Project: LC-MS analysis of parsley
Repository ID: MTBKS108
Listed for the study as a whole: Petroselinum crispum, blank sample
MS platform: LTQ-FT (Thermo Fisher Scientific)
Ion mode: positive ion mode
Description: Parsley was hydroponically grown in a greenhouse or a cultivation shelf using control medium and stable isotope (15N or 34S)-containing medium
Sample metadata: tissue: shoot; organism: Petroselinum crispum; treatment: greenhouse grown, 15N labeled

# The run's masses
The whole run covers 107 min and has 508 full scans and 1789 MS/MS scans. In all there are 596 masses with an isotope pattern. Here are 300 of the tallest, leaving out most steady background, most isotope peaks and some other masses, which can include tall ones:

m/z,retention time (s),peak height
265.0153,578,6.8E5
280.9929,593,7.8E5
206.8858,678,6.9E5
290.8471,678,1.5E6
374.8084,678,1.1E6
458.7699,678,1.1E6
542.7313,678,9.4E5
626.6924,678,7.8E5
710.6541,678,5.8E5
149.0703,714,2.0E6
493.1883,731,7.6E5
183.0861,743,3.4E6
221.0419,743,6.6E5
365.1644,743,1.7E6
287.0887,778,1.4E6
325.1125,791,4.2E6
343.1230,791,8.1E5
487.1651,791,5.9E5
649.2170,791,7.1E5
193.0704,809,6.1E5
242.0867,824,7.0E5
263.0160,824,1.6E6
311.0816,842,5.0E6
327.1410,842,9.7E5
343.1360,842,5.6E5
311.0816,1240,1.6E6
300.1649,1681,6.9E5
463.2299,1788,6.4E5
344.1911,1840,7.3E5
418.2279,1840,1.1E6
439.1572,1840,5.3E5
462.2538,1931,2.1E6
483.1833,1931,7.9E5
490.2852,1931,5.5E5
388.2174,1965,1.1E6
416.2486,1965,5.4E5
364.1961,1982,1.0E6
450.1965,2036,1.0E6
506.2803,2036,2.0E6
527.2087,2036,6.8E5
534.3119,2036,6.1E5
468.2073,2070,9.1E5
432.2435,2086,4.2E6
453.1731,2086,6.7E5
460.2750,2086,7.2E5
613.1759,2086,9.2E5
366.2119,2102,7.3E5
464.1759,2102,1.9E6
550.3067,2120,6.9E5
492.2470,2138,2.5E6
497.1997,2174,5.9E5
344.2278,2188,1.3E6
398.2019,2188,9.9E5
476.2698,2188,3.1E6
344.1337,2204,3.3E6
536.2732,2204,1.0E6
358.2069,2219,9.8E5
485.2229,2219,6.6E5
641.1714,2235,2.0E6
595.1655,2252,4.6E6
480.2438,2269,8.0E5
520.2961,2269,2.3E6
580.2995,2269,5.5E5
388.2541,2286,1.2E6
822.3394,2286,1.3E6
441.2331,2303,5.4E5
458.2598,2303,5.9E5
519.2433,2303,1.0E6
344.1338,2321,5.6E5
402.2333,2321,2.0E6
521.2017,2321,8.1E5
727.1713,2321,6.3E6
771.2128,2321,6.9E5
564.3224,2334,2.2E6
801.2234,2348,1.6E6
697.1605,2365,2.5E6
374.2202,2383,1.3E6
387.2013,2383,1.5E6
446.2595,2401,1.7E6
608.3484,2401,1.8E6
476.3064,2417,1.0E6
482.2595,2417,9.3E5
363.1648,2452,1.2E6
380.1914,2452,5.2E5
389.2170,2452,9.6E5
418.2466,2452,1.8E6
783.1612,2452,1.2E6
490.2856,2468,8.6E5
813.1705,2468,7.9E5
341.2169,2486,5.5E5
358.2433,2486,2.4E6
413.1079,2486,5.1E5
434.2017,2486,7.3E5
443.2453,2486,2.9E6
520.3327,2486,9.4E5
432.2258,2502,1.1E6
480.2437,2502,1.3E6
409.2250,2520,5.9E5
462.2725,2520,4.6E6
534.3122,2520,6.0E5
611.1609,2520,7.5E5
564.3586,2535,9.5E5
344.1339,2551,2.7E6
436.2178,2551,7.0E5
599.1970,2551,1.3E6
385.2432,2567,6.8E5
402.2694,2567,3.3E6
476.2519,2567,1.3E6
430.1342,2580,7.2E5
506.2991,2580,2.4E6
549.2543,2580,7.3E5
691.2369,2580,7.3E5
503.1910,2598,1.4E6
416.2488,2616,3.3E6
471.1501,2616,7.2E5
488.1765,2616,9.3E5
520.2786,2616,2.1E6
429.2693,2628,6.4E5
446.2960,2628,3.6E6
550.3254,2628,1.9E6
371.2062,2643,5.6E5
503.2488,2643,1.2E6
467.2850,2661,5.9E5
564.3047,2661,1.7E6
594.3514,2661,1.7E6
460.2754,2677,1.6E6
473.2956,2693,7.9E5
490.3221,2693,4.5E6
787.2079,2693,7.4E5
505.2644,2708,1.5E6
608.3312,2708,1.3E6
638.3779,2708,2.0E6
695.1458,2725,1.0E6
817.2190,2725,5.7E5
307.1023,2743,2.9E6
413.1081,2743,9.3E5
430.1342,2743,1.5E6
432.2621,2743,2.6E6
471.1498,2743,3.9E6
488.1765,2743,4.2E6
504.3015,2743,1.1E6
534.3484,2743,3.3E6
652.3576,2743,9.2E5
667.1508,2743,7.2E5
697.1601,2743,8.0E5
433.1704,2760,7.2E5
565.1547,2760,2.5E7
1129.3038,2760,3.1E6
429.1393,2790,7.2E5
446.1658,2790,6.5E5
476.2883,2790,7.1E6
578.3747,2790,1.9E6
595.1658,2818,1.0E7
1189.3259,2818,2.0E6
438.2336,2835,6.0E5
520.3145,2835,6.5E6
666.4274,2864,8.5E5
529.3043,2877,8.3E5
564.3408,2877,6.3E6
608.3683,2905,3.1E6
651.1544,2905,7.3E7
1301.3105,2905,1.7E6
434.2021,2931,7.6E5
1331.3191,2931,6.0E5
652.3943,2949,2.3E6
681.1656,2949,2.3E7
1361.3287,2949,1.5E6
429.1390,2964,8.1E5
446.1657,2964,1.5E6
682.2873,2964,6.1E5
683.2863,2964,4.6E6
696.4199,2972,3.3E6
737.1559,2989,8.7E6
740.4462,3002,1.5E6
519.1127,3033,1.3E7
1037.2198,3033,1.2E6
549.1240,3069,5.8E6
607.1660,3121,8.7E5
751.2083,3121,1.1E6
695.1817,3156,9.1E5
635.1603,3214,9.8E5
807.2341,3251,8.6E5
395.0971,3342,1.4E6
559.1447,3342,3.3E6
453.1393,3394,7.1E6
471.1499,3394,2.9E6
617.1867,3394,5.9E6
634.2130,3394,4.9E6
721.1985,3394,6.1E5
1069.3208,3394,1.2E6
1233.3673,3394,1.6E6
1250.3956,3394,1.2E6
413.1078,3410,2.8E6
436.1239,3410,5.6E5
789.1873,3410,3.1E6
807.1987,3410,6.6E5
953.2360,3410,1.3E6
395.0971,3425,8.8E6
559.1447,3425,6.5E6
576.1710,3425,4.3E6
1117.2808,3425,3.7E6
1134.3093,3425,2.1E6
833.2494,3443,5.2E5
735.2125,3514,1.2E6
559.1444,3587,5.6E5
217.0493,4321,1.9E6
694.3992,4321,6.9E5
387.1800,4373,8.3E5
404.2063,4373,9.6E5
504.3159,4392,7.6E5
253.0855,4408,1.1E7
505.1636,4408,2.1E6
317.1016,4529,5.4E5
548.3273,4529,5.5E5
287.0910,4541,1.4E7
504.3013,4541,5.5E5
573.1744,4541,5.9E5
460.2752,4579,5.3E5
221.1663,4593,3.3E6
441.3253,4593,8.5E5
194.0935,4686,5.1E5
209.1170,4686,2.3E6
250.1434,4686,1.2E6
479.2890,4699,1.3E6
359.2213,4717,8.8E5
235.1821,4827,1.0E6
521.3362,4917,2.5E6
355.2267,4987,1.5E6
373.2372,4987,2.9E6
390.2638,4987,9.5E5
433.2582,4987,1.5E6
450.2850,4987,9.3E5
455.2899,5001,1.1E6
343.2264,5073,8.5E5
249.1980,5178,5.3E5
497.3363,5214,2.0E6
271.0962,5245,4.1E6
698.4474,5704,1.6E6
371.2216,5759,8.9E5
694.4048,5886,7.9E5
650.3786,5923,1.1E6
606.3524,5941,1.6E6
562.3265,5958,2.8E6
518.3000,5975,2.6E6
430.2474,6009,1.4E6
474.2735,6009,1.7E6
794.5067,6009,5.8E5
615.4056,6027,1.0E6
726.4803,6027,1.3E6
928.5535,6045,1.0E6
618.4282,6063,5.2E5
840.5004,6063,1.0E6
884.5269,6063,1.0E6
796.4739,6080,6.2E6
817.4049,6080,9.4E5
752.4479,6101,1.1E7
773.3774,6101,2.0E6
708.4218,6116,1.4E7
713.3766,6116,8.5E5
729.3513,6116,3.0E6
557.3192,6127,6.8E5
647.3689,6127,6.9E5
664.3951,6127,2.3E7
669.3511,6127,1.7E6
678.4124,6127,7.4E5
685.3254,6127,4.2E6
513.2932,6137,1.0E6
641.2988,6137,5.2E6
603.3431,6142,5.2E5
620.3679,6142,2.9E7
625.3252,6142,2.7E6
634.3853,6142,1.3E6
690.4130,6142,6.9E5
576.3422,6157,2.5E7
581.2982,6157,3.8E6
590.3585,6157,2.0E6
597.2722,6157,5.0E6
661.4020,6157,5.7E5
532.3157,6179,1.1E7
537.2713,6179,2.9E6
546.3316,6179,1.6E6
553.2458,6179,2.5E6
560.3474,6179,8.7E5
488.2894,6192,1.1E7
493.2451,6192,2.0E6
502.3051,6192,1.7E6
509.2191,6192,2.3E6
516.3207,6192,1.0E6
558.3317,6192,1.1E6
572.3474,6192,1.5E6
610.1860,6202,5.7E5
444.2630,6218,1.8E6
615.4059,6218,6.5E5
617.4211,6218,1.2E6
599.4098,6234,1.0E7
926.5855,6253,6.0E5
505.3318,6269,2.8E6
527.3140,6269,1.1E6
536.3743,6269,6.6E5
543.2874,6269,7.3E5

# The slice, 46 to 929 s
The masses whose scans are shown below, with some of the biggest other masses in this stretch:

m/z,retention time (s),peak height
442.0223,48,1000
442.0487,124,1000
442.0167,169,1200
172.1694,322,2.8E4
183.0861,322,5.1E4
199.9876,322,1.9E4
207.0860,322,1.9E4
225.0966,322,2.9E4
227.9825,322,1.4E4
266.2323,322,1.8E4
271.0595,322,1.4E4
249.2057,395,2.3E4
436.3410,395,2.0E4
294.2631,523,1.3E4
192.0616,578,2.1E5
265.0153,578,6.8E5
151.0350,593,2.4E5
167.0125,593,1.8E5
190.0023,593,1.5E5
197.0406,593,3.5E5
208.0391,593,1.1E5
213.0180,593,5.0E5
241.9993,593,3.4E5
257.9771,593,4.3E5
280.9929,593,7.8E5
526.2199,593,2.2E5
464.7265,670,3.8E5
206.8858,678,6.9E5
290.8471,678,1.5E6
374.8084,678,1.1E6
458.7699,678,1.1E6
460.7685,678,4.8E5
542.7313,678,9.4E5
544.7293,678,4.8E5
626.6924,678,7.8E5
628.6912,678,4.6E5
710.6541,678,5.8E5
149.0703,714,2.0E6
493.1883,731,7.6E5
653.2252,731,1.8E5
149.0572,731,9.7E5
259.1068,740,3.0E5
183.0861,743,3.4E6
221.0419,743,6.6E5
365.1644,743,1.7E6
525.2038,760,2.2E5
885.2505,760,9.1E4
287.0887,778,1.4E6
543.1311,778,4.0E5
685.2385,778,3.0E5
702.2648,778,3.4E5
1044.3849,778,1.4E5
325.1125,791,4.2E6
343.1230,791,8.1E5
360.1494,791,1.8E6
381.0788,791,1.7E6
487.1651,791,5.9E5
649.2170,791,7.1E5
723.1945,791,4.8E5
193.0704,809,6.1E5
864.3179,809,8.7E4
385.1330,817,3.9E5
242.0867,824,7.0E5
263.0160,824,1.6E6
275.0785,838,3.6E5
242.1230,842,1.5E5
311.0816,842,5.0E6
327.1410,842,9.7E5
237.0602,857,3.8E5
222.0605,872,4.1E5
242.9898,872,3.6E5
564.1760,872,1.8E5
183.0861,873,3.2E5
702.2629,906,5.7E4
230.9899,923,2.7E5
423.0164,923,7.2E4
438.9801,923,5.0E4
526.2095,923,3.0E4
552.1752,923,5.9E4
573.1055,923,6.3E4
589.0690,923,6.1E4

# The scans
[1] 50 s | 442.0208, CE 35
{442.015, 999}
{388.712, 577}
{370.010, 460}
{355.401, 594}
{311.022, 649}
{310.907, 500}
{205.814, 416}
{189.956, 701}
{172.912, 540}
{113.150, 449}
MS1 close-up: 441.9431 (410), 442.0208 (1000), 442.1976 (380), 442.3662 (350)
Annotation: Likely inorganic or metal-containing ion. The spectrum may be mixed.

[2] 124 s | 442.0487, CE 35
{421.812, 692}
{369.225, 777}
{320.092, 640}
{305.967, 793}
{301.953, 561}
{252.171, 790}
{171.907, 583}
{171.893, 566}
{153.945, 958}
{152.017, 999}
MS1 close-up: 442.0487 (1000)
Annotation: Likely inorganic or metal-containing ion.

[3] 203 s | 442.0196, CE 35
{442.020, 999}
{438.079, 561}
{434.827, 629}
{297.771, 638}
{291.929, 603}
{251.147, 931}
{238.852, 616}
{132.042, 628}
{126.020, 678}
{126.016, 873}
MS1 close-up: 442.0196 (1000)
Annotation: Likely inorganic or metal-containing ion.

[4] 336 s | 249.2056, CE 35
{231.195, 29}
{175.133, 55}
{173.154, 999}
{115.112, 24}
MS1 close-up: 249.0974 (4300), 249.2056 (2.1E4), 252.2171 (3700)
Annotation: C13H29O4+; most likely C13H28O4 as [M+H]+. No structure assigned.
Peak formulas, by exact mass: 173.154 C10H21O2+ (loss of C3H8O2); 175.133 C9H19O3+ (loss of C4H10O)

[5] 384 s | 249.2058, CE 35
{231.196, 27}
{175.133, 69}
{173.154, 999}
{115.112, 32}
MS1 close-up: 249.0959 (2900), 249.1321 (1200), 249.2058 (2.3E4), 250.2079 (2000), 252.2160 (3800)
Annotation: C13H29O4+; most likely C13H28O4 as [M+H]+. No structure assigned.
Peak formulas, by exact mass: 173.154 C10H21O2+ (loss of C3H8O2); 175.133 C9H19O3+ (loss of C4H10O)

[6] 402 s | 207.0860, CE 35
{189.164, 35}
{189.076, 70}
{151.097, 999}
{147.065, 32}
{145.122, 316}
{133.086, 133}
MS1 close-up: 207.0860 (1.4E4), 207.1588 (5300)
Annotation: C8H15O6+; most likely C8H14O6 as [M+H]+. No structure assigned.
Peak formulas, by exact mass: 133.086 C6H13O3+ (loss of C2H2O3); 151.097 C6H15O4+ (loss of C2O2); 189.076 C8H13O5+ (loss of H2O)

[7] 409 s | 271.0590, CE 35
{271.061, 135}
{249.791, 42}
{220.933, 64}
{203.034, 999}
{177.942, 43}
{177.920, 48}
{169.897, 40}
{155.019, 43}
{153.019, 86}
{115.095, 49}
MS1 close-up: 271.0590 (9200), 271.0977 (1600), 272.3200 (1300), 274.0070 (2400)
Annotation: Ranked ion formulas (unconfirmed): C15H11O5+, score 0.10. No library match.

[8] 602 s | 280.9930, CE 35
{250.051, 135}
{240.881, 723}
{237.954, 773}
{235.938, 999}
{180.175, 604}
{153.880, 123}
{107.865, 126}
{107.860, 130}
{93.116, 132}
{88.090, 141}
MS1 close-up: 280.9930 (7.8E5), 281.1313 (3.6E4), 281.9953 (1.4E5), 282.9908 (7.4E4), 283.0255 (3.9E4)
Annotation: Likely inorganic or metal-containing ion.

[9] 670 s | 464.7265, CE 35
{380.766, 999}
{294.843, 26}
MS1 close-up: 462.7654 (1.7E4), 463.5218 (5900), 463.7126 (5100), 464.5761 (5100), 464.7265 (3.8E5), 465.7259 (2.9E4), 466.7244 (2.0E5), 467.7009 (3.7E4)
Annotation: Likely inorganic or metal-containing ion.

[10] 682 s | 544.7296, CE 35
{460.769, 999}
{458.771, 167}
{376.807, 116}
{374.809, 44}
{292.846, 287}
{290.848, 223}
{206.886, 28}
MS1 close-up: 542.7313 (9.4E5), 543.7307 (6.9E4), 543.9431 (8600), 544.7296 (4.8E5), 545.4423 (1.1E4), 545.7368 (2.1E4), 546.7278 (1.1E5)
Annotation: Likely inorganic or metal-containing ion.

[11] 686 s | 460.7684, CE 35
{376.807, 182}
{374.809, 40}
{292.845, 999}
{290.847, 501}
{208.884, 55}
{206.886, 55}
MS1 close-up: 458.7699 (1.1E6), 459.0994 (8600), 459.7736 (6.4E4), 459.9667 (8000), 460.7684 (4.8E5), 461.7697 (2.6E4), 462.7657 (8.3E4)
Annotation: Likely inorganic or metal-containing ion.

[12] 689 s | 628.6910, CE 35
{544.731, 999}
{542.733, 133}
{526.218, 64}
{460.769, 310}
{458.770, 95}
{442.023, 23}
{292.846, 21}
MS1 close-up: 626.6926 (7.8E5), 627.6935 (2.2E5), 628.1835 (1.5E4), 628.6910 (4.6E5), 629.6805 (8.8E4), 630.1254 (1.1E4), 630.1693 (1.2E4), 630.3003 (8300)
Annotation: Likely inorganic or metal-containing ion.

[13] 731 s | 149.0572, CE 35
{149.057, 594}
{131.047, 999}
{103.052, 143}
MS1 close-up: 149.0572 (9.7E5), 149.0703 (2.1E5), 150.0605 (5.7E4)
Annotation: The ion is C7H10NaO2+.
Peak formulas, by exact mass: 131.047 C7H8NaO+ (loss of H2O); 149.057 C7H10NaO2+ precursor

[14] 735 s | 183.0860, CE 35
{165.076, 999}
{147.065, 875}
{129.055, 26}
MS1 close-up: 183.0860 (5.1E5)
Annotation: Tentatively Mannitol, OCC(O)C(O)C(O)C(O)CO or a related isomer (C6H14O6, [M+H]+).
Peak formulas, by exact mass: 147.065 C6H11O4+ (loss of 2 H2O); 165.076 C6H13O5+ (loss of H2O)
Candidates for C6H14O6 [M+H]+, with the chance of each: 0.33 Mannitol, OCC(O)C(O)C(O)C(O)CO; 0.67 not listed

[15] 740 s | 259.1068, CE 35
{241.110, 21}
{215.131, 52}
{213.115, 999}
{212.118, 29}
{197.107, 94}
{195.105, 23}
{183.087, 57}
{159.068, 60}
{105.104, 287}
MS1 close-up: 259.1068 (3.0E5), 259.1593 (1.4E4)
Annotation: Ranked ion formulas (unconfirmed): C14H15N2O3+, score 0.28. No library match.

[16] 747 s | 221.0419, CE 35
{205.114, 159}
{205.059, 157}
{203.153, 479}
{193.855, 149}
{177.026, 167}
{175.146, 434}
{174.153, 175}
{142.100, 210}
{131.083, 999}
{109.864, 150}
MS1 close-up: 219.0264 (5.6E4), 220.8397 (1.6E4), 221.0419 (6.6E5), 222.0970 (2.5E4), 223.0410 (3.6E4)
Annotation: Comes out with scan 14, and the two masses fit one molecule, C6H14O6, as [M+H]+ there and [M+K]+ here. So this ion is probably C6H14KO6+.

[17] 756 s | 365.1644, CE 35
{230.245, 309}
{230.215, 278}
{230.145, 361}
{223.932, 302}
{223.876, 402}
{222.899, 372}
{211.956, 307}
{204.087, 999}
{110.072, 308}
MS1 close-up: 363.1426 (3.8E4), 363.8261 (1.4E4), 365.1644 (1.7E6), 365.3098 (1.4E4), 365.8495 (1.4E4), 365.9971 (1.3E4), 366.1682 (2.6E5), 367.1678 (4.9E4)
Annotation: This mass peaks at the same time as that of scan 14, and together they fit one molecule, C6H14O6, as [M+H]+ there and [2M+H]+ here. The ion is then C12H29O12+.

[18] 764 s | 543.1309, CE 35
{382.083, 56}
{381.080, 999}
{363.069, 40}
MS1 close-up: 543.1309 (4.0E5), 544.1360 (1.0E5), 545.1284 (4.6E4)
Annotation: Best ion formula, uncertain: C21H28NaO15+.
Peak formulas, by exact mass: 363.069 C15H16NaO9+; 381.080 C15H18NaO10+

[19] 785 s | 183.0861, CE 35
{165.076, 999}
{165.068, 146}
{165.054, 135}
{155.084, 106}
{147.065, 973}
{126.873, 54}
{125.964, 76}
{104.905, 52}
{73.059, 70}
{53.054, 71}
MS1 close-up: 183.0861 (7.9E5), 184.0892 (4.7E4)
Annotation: Tentatively Mannitol, OCC(O)C(O)C(O)C(O)CO or a related isomer (C6H14O6, [M+H]+).
Peak formulas, by exact mass: 147.065 C6H11O4+ (loss of 2 H2O); 165.076 C6H13O5+ (loss of H2O)

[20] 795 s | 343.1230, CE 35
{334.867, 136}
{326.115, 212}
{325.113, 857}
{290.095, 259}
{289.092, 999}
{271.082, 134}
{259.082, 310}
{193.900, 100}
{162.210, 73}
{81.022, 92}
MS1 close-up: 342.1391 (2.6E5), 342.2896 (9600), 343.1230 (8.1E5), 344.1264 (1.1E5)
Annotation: C12H23O11+; most likely C12H22O11 as [M+H]+. No structure assigned.
Peak formulas, by exact mass: 259.082 C11H15O7+; 271.082 C12H15O7+; 289.092 C12H17O8+ (loss of 3 H2O); 325.113 C12H21O10+ (loss of H2O)
Candidates for C12H22O11 [M+H]+, with the chance of each: 0.45 O=CC(OC(C=O)C(O)C(O)C(O)CO)C(O)C(O)C(O)CO; 0.07 O=C(C(O)C(O)C(O)C(O)CO)C1(CO)OC(CO)C(O)C1O; 0.48 not listed

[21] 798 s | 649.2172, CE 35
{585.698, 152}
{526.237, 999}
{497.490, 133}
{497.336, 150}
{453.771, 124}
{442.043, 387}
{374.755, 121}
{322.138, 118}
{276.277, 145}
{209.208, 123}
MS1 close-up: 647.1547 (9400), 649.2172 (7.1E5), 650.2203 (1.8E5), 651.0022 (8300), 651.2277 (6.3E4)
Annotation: Ranked ion formulas (unconfirmed): C37H33N2O9+, score 0.08. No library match.

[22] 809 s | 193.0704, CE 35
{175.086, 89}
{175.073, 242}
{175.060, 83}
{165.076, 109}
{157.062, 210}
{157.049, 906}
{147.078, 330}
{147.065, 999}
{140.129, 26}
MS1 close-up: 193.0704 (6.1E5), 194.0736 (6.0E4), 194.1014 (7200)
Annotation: Best ion formula, uncertain: C7H13O6+. A better scan would help confirm this.
Peak formulas, by exact mass: 147.065 C6H11O4+ (loss of CH2O2); 157.049 C7H9O4+ (loss of 2 H2O); 165.076 C6H13O5+ (loss of CO); 175.060 C7H11O5+ (loss of H2O)

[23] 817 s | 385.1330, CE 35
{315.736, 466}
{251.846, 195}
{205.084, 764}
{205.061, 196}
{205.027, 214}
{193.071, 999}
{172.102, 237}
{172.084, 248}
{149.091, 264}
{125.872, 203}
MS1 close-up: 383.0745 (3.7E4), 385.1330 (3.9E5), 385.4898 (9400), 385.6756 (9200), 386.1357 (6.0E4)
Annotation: Best ion formula, uncertain: C14H25O12+. A better scan would help confirm this. Much of the strong signal is not assigned to this ion.

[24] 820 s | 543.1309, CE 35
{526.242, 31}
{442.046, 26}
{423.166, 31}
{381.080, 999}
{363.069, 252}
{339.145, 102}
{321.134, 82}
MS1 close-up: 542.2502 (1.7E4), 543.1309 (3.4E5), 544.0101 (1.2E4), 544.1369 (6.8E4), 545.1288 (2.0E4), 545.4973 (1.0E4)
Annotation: C21H28NaO15+; most likely C21H28O15 as [M+Na]+. No structure assigned. A better scan would help confirm this.
Peak formulas, by exact mass: 321.134 C17H21O6+; 339.145 C17H23O7+; 363.069 C15H16NaO9+; 381.080 C15H18NaO10+

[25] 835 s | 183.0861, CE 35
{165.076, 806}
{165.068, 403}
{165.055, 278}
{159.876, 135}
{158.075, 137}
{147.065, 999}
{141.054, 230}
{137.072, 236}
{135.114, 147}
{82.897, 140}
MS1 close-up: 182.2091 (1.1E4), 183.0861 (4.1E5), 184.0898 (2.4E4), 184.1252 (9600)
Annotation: Tentatively Mannitol, OCC(O)C(O)C(O)C(O)CO or a related isomer (C6H14O6, [M+H]+). Much of the strong signal is not assigned to this ion.

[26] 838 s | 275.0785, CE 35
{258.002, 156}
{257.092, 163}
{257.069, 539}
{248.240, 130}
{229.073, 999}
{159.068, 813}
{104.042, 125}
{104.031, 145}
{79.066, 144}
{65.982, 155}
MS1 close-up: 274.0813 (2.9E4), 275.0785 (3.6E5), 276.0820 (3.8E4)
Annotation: Mass differences fit H2O to 257.069, CH2O2 to 229.073. Ranked ion formulas (unconfirmed): C10H16N2O5P+, score 0.55. The first would be C10H15N2O5P as [M+H]+. Assuming C10H16N2O5P+: fragments: 257.069 C10H14N2O4P+, 229.073 C9H14N2O3P+. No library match.

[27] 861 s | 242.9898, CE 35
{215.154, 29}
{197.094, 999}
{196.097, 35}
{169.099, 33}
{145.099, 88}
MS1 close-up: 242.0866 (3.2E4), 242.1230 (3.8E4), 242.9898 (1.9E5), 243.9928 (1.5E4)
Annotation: Best ion formula, uncertain: C7H8KO7+. Another ion of the same compound would help confirm this. Much of the strong signal is not assigned to this ion.

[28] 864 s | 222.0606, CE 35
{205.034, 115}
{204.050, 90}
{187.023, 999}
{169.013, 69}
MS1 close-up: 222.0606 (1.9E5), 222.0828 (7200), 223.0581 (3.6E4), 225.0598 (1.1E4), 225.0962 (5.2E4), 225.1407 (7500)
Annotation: C7H12NO7+; most likely C7H8O7 as [M+NH4]+. No structure assigned.
Peak formulas, by exact mass: 169.013 C7H5O5+ (loss of 2 H2O + NH3); 187.023 C7H7O6+ (loss of H2O + NH3); 204.050 C7H10NO6+ (loss of H2O); 205.034 C7H9O7+ (loss of NH3)

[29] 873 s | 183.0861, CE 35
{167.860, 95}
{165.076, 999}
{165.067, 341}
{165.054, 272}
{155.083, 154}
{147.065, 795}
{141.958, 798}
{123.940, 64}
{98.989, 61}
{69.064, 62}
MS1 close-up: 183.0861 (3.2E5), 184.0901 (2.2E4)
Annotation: [M+H]+ of C6H14O6; probably Mannitol, OCC(O)C(O)C(O)C(O)CO or a near isomer.
Peak formulas, by exact mass: 147.065 C6H11O4+ (loss of 2 H2O); 165.076 C6H13O5+ (loss of H2O)

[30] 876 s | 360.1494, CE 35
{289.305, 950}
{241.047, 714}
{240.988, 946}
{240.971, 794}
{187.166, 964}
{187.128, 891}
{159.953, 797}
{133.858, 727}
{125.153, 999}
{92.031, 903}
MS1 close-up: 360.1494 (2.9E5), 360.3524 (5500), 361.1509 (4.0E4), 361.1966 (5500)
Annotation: This mass peaks at the same time as that of scan 20, and the two masses fit one molecule, C12H22O11, as [M+H]+ there and [M+NH4]+ here. The ion is then C12H26NO11+.

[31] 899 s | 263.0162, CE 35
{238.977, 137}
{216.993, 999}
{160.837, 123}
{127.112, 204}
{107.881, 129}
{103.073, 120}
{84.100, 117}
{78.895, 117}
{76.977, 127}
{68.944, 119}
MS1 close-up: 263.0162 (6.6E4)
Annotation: Formula: undetermined. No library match.

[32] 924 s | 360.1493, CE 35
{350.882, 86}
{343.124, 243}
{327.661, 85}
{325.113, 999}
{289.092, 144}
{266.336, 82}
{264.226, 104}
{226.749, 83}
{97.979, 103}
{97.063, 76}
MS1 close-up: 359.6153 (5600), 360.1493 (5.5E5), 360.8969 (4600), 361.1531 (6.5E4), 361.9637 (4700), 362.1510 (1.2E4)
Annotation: This mass peaks at the same time as that of scan 20, and together they fit one molecule, C12H22O11, as [M+H]+ there and [M+NH4]+ here. So this ion is probably C12H26NO11+.
Peak formulas, by exact mass: 289.092 C12H17O8+; 325.113 C12H21O10+ (loss of H2O + NH3); 343.124 C12H23O11+ (loss of NH3)

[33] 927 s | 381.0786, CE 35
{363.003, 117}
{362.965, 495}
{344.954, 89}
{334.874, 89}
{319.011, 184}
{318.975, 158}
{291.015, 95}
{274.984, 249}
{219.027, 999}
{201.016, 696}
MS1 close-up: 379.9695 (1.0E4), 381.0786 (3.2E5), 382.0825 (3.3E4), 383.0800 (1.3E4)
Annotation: This mass peaks at the same time as that of scan 20, and the two masses fit one molecule, C12H22O11, as [M+H]+ there and [M+K]+ here. That would make the ion C12H22KO11+.
Peak formulas, by exact mass: 201.016 C6H10KO5+; 219.027 C6H12KO6+

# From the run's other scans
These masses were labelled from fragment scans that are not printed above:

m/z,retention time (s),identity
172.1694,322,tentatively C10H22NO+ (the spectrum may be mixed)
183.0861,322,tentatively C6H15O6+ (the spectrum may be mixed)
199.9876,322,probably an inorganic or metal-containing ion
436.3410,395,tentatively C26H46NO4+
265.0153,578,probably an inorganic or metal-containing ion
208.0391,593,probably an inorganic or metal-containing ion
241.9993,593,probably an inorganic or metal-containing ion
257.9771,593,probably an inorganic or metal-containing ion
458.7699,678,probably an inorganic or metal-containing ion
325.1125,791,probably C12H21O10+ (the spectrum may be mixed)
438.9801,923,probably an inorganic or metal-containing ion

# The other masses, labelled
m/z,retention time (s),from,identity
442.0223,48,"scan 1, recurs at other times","probably an inorganic or metal-containing ion (perhaps background, or a peak's tail)"
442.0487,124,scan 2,probably an inorganic or metal-containing ion
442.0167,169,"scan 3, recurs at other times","probably an inorganic or metal-containing ion (perhaps background, or a peak's tail)"
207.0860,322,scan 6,probably C8H14O6 [M+H]+
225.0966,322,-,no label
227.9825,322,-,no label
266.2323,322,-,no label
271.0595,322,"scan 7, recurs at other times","no label (perhaps background, or a peak's tail)"
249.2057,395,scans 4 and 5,probably C13H28O4 [M+H]+
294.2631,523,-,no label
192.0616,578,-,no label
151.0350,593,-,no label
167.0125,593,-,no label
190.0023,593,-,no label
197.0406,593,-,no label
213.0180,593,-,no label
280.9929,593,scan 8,probably an inorganic or metal-containing ion
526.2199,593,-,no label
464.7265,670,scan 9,probably an inorganic or metal-containing ion
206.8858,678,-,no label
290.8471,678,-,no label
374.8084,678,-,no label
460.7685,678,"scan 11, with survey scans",probably an isotope peak of 458.7699
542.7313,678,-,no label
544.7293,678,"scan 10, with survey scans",probably an isotope peak of 542.7313
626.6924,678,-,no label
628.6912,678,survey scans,probably an isotope peak of 626.6924
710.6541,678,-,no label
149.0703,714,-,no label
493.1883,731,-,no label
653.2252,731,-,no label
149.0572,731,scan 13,C7H10NaO2+
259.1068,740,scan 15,no label
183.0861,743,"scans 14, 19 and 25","tentatively Mannitol or an isomer, C6H14O6 [M+H]+"
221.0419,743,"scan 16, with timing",probably [M+K]+ of the molecule that gives 183.0861 (tentatively Mannitol or an isomer)
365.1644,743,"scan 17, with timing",probably [2M+H]+ of the molecule that gives 183.0861 (tentatively Mannitol or an isomer)
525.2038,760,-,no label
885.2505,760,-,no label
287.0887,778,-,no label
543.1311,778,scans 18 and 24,probably C21H28O15 [M+Na]+
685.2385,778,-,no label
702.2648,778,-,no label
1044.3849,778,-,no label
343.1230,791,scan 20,probably C12H22O11 [M+H]+
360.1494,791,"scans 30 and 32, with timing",probably [M+NH4]+ of the molecule that gives 343.1230 (C12H22O11)
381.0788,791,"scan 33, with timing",probably [M+K]+ of the molecule that gives 343.1230 (C12H22O11)
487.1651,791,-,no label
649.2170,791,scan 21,no label
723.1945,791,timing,probably [2M+K]+ of the molecule that gives 343.1230 (C12H22O11)
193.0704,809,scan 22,tentatively C7H13O6+
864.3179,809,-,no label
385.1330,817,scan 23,tentatively C14H25O12+ (the spectrum may be mixed)
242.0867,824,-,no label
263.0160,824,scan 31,no label
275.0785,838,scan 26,no label
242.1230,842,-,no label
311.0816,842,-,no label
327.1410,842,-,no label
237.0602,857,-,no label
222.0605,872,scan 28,probably C7H8O7 [M+NH4]+
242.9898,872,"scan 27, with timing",probably [M+K]+ of the molecule that gives 222.0605 (C7H8O7)
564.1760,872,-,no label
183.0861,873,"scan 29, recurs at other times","likely Mannitol or an isomer, C6H14O6 [M+H]+ (perhaps background, or a peak's tail)"
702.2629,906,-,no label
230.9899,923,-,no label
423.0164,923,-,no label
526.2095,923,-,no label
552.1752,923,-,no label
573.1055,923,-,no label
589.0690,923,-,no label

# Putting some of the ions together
- At 743 s, 3 masses probably come from one molecule, tentatively Mannitol or an isomer (C6H14O6): 183.0861 [M+H]+, 221.0419 [M+K]+ and 365.1644 [2M+H]+.
- At 791 s, 4 masses probably come from one molecule, C12H22O11: 343.1230 [M+H]+, 360.1494 [M+NH4]+, 381.0788 [M+K]+ and 723.1945 [2M+K]+.
- At 872 s, 2 masses probably come from one molecule, C7H8O7: 222.0605 [M+NH4]+ and 242.9898 [M+K]+.